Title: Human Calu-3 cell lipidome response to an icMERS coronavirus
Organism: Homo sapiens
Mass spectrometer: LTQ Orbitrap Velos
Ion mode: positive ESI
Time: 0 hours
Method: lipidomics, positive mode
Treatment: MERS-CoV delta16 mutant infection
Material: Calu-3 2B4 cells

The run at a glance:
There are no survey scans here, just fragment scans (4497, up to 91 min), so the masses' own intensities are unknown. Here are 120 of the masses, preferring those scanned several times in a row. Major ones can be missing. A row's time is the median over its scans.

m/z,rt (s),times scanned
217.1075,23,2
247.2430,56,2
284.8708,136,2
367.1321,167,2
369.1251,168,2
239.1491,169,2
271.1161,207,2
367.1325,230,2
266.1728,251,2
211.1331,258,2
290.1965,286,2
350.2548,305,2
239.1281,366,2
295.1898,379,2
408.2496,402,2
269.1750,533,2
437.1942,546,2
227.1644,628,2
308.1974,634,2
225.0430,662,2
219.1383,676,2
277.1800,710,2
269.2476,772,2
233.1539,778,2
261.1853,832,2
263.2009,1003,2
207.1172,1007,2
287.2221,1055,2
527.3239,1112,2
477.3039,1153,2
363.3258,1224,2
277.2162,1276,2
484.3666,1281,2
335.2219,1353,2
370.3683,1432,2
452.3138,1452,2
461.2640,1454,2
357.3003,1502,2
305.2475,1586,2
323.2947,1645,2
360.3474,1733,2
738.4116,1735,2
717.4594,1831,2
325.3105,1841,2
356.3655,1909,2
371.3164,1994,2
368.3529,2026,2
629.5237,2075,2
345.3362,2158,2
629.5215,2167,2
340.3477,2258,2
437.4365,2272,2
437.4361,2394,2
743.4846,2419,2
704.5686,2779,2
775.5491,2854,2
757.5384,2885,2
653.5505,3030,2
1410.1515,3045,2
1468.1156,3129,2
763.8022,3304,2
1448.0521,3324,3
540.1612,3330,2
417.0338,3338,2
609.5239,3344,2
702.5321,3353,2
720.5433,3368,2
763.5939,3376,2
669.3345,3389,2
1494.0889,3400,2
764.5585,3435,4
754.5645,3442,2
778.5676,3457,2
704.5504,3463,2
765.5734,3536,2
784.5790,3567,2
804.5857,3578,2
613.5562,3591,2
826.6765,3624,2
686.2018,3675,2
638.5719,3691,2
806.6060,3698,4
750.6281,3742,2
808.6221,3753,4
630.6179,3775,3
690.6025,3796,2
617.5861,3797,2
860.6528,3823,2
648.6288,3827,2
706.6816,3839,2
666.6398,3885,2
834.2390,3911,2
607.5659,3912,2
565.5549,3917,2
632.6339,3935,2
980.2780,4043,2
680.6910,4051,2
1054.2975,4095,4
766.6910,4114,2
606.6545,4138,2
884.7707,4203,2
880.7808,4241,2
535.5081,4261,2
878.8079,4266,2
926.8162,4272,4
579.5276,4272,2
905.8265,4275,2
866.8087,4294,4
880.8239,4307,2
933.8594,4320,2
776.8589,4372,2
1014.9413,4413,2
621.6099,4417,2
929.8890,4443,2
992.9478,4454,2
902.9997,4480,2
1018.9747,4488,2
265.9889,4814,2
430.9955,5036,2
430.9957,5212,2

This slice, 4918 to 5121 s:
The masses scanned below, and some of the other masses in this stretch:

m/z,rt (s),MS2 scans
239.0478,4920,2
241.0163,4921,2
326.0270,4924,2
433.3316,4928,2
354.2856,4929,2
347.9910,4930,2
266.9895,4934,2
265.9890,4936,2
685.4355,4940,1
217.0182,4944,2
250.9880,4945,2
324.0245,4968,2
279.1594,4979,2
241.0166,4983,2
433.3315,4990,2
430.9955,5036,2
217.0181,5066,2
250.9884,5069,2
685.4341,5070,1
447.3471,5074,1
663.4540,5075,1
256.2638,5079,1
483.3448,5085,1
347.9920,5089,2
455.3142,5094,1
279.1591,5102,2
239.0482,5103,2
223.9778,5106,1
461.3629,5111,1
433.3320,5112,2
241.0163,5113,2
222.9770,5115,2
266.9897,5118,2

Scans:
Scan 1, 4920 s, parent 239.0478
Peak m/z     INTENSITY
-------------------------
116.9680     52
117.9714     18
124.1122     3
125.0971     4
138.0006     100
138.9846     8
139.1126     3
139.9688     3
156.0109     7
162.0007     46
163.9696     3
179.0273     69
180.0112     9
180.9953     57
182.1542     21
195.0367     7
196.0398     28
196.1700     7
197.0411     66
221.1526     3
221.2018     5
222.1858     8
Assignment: Likely inorganic or metal-containing ion. A better scan would help confirm this.

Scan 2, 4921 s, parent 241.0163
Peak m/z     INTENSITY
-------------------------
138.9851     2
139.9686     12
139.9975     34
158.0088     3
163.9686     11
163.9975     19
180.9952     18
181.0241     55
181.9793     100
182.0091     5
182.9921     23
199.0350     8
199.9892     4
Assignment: Likely calcium adduct ion: CaC4H13N2O5S+.

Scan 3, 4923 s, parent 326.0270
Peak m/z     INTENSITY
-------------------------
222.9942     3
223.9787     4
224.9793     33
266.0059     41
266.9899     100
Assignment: Precursor loses C2H4O2 to 266.0059. Candidate ion formulas, none certain: C14H7F3NO5+, score 0.33. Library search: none.

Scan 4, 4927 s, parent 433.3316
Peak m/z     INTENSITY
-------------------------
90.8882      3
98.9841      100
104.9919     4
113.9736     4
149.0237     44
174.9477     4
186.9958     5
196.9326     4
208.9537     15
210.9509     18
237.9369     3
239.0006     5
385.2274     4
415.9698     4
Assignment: Ion formula probably C27H45O4+. A better scan would help confirm this. Some main peaks are unassigned, so the spectrum may be mixed.

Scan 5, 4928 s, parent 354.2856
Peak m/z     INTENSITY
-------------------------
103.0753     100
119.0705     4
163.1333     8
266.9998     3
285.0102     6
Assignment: Ion formula probably C17H40NO6+. Class: Organooxygen compounds.
Peaks:
  103.0753 C5H11O2+
  163.1333 C8H19O3+
Structure candidates for C17H36O6 [M+NH4]+, most likely first:
  CCCCOCCOCCOCOCCOCCOCCCC (47%)
  something else (53%)

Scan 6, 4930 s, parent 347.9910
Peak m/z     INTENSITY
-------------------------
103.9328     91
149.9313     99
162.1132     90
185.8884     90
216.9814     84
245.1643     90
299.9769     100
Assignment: Likely inorganic or metal-containing ion.

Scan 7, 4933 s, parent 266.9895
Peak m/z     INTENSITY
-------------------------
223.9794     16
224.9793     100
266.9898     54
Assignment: Likely inorganic or metal-containing ion.

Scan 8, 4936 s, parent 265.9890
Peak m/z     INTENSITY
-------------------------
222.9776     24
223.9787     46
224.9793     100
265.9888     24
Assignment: Likely inorganic or metal-containing ion.

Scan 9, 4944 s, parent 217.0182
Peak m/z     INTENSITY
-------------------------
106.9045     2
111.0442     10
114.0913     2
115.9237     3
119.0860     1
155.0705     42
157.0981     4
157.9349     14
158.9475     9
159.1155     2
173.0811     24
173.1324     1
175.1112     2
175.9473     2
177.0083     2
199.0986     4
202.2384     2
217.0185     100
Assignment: Low-mass fragments fit 111.0442 C6H7O2+. Formula: undetermined. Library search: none.

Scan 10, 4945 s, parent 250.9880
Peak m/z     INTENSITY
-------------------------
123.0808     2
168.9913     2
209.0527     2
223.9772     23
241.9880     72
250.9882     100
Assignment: Likely inorganic or metal-containing ion.

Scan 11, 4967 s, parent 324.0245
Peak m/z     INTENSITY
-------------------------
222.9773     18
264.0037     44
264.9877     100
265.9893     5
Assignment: Precursor loses C2H4O2 to 264.0037. Candidate ion formulas, none certain: C11H12NNaO7P+, score 0.27; C6H16NO10P2+, score 0.11. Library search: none.

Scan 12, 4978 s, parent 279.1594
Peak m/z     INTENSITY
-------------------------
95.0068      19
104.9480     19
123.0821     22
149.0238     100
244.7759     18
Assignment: [M+H]+ of C16H22O4; a weak lead is Dibutyl phthalate, CCCCOC(=O)c1ccccc1C(=O)OCCCC or something close to it. Class: Benzene and substituted derivatives.
Peaks:
  149.0238 C8H5O3+
Structure candidates for C16H22O4 [M+H]+, most likely first:
  Dibutyl phthalate, CCCCOC(=O)c1ccccc1C(=O)OCCCC (34%)
  Diisobutyl phthalate, CC(C)COC(=O)c1ccccc1C(=O)OCC(C)C (5%)
  Octyl hydrogen phthalate, CCCCCCCCOC(=O)c1ccccc1C(=O)O (4%)
  something else (57%)

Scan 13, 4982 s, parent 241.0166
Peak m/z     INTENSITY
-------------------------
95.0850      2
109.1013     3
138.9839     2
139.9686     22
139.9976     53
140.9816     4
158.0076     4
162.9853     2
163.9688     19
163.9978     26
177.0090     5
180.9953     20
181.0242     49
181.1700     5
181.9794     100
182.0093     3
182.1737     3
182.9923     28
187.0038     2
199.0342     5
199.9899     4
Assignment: Likely calcium adduct ion: CaC4H13N2O5S+.

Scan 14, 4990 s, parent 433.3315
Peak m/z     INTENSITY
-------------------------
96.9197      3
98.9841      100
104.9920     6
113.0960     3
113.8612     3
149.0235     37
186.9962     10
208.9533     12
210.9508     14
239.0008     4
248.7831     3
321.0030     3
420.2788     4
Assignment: Ion formula probably C27H45O4+. A better scan would help confirm this. Some main peaks are unassigned, so the spectrum may be mixed.

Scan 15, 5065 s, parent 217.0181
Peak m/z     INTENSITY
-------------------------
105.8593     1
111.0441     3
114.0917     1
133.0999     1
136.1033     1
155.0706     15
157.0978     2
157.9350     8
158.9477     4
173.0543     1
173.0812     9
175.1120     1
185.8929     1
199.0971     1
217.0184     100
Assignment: Low-mass fragments fit 111.0441 C6H7O2+. Formula: undetermined. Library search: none.

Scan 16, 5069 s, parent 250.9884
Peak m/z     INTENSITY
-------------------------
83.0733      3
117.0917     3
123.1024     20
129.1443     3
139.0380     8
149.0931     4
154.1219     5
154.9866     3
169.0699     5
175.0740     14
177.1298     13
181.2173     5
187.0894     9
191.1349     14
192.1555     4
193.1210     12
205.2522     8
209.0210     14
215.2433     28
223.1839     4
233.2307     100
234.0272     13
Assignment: Likely inorganic or metal-containing ion. A better scan would help confirm this.

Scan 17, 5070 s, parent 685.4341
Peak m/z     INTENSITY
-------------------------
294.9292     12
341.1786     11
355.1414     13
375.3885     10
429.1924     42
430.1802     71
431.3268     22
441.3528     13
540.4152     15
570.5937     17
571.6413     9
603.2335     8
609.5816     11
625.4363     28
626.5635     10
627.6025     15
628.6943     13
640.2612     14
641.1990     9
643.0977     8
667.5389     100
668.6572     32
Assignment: Ion formula probably C42H63NaO4P+. Another ion of the same compound would help confirm this.

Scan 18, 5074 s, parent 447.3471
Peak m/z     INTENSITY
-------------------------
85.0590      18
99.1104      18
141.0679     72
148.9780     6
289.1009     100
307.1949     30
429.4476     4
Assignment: Ion formula probably C28H47O4+. A better scan would help confirm this. Some main peaks are unassigned, so the spectrum may be mixed.

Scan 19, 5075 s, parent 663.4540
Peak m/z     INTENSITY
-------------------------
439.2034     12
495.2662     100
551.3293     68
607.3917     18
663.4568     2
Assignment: [M+H]+ of C42H63O4P; best candidate, uncertain: Tris(2,4-di-tert-butylphenyl)phosphate, CC(C)(C)c1ccc(OP(=O)(Oc2ccc(C(C)(C)C)cc2C(C)(C)C)Oc2ccc(C(C)(C)C)cc2C(C)(C)C)c(C(C)(C)C)c1. Class: Organic phosphoric acids and derivatives.
Peaks:
  439.2034 C26H32O4P+
  495.2662 C30H40O4P+
  551.3293 C34H48O4P+
  607.3917 C38H56O4P+
  663.4568 C42H64O4P+ (precursor)
Structure candidates for C42H63O4P [M+H]+, most likely first:
  Tris(2,4-di-tert-butylphenyl)phosphate, CC(C)(C)c1ccc(OP(=O)(Oc2ccc(C(C)(C)C)cc2C(C)(C)C)Oc2ccc(C(C)(C)C)cc2C(C)(C)C)c(C(C)(C)C)c1 (54%)
  tris(3,5-ditert-butylphenyl) phosphate, CC(C)(C)c1cc(OP(=O)(Oc2cc(C(C)(C)C)cc(C(C)(C)C)c2)Oc2cc(C(C)(C)C)cc(C(C)(C)C)c2)cc(C(C)(C)C)c1 (4%)
  something else (42%)

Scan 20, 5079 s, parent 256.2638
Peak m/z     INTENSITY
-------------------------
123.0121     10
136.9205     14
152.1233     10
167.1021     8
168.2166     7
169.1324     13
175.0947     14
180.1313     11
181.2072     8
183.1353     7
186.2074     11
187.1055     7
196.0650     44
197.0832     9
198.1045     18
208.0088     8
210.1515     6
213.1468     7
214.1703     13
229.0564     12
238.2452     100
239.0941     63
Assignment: Ion formula probably C16H34NO+. A better scan would help confirm this. Some main peaks are unassigned, so the spectrum may be mixed.

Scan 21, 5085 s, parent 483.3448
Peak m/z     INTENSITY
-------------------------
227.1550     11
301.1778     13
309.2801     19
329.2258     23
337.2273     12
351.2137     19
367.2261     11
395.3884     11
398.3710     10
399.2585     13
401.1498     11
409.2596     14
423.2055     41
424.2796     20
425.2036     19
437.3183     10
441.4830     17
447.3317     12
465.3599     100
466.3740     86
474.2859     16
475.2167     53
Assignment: Ion formula probably C29H48NaO4+. Another ion of the same compound would help confirm this.

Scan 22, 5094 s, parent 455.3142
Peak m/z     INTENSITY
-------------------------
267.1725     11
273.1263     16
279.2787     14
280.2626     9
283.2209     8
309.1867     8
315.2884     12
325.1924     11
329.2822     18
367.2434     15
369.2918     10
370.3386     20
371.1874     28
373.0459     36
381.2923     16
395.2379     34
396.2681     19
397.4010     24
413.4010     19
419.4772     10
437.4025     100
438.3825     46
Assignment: Ion formula probably C27H44NaO4+. Another ion of the same compound would help confirm this.

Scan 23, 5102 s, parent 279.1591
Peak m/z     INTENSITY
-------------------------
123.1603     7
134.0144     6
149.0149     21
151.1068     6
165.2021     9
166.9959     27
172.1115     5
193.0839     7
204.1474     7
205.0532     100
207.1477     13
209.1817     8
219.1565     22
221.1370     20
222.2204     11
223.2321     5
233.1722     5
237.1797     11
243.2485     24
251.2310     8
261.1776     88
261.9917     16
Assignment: The ion is C16H23O4+. A better scan would help confirm this. Some main peaks are unassigned, so the spectrum may be mixed.

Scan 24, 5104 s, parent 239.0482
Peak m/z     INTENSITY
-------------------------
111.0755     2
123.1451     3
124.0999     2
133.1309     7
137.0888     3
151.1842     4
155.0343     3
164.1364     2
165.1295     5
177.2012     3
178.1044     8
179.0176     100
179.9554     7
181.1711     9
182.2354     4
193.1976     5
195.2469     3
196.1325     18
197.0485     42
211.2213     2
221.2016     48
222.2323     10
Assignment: Ion formula probably C10H11N2O3S+. A better scan would help confirm this. Some main peaks are unassigned, so the spectrum may be mixed.

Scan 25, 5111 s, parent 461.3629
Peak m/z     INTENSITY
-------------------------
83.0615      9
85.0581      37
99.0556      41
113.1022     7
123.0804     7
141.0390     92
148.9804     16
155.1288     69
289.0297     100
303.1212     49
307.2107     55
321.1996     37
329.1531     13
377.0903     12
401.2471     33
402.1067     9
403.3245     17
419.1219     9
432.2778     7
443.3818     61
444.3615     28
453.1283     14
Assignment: Ion formula probably C29H49O4+. A better scan would help confirm this. Some main peaks are unassigned, so the spectrum may be mixed.

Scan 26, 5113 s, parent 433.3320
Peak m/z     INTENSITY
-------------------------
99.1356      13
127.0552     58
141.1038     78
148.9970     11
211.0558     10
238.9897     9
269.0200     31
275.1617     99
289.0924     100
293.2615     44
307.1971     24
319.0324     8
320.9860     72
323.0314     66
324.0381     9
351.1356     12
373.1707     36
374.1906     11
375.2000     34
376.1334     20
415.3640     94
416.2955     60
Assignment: Ion formula probably C27H45O4+. A better scan would help confirm this. Some main peaks are unassigned, so the spectrum may be mixed.

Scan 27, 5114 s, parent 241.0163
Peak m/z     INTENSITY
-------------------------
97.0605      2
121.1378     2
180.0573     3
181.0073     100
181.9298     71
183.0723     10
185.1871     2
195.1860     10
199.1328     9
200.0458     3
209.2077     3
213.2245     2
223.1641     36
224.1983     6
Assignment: Likely inorganic or metal-containing ion. A better scan would help confirm this.

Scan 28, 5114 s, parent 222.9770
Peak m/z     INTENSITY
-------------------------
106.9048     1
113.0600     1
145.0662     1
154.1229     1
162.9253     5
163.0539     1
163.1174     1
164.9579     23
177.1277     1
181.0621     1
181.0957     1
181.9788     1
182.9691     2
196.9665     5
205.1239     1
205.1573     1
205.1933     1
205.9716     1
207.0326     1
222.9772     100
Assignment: Likely inorganic or metal-containing ion.

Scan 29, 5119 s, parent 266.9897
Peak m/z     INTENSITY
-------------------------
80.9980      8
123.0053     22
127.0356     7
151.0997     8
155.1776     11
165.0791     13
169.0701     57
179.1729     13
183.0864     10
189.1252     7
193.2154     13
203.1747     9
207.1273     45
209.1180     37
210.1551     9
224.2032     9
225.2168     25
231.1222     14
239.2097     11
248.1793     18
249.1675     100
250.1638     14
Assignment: Likely inorganic or metal-containing ion. A better scan would help confirm this.

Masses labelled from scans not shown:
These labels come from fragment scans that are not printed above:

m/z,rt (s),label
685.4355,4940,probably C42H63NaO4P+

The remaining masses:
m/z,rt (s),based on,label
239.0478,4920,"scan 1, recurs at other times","probably an inorganic or metal-containing ion (perhaps background, or a peak's tail)"
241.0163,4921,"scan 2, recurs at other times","probably a calcium adduct ion (perhaps background, or a peak's tail)"
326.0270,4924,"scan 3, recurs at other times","unknown (perhaps background, or a peak's tail)"
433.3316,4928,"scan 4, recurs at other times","tentatively C27H45O4+ (the spectrum may be mixed) (perhaps background, or a peak's tail)"
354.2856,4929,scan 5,tentatively C17H40NO6+
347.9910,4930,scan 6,probably an inorganic or metal-containing ion
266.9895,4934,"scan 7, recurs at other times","probably an inorganic or metal-containing ion (perhaps background, or a peak's tail)"
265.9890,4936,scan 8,probably an inorganic or metal-containing ion
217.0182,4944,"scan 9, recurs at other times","unknown (perhaps background, or a peak's tail)"
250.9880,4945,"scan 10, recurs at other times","probably an inorganic or metal-containing ion (perhaps background, or a peak's tail)"
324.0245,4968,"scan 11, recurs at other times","unknown (perhaps background, or a peak's tail)"
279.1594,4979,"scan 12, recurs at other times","tentatively Dibutyl phthalate or an isomer, C16H22O4 [M+H]+, usually a lab contaminant (perhaps background, or a peak's tail)"
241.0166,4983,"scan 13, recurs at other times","probably a calcium adduct ion (perhaps background, or a peak's tail)"
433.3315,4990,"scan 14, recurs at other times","tentatively C27H45O4+ (the spectrum may be mixed) (perhaps background, or a peak's tail)"
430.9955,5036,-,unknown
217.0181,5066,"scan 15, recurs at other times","unknown (perhaps background, or a peak's tail)"
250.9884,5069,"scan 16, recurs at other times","probably an inorganic or metal-containing ion (perhaps background, or a peak's tail)"
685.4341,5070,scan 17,tentatively C42H63NaO4P+
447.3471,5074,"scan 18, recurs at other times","tentatively C28H47O4+ (the spectrum may be mixed) (perhaps background, or a peak's tail)"
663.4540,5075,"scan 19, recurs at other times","tentatively Tris(2,4-di-tert-butylphenyl)phosphate, C42H63O4P [M+H]+, usually a lab contaminant (perhaps background, or a peak's tail)"
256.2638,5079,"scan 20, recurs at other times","tentatively C16H34NO+ (the spectrum may be mixed) (perhaps background, or a peak's tail)"
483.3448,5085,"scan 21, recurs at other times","tentatively C29H48NaO4+ (perhaps background, or a peak's tail)"
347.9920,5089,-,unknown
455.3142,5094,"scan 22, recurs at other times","tentatively C27H44NaO4+ (perhaps background, or a peak's tail)"
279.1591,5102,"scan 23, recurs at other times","probably C16H23O4+ (the spectrum may be mixed) (perhaps background, or a peak's tail)"
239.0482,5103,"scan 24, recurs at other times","tentatively C10H11N2O3S+ (the spectrum may be mixed) (perhaps background, or a peak's tail)"
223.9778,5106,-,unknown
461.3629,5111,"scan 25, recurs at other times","tentatively C29H49O4+ (the spectrum may be mixed) (perhaps background, or a peak's tail)"
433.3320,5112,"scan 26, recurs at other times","tentatively C27H45O4+ (the spectrum may be mixed) (perhaps background, or a peak's tail)"
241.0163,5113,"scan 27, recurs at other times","probably an inorganic or metal-containing ion (perhaps background, or a peak's tail)"
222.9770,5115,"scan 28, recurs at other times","probably an inorganic or metal-containing ion (perhaps background, or a peak's tail)"
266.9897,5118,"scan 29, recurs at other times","probably an inorganic or metal-containing ion (perhaps background, or a peak's tail)"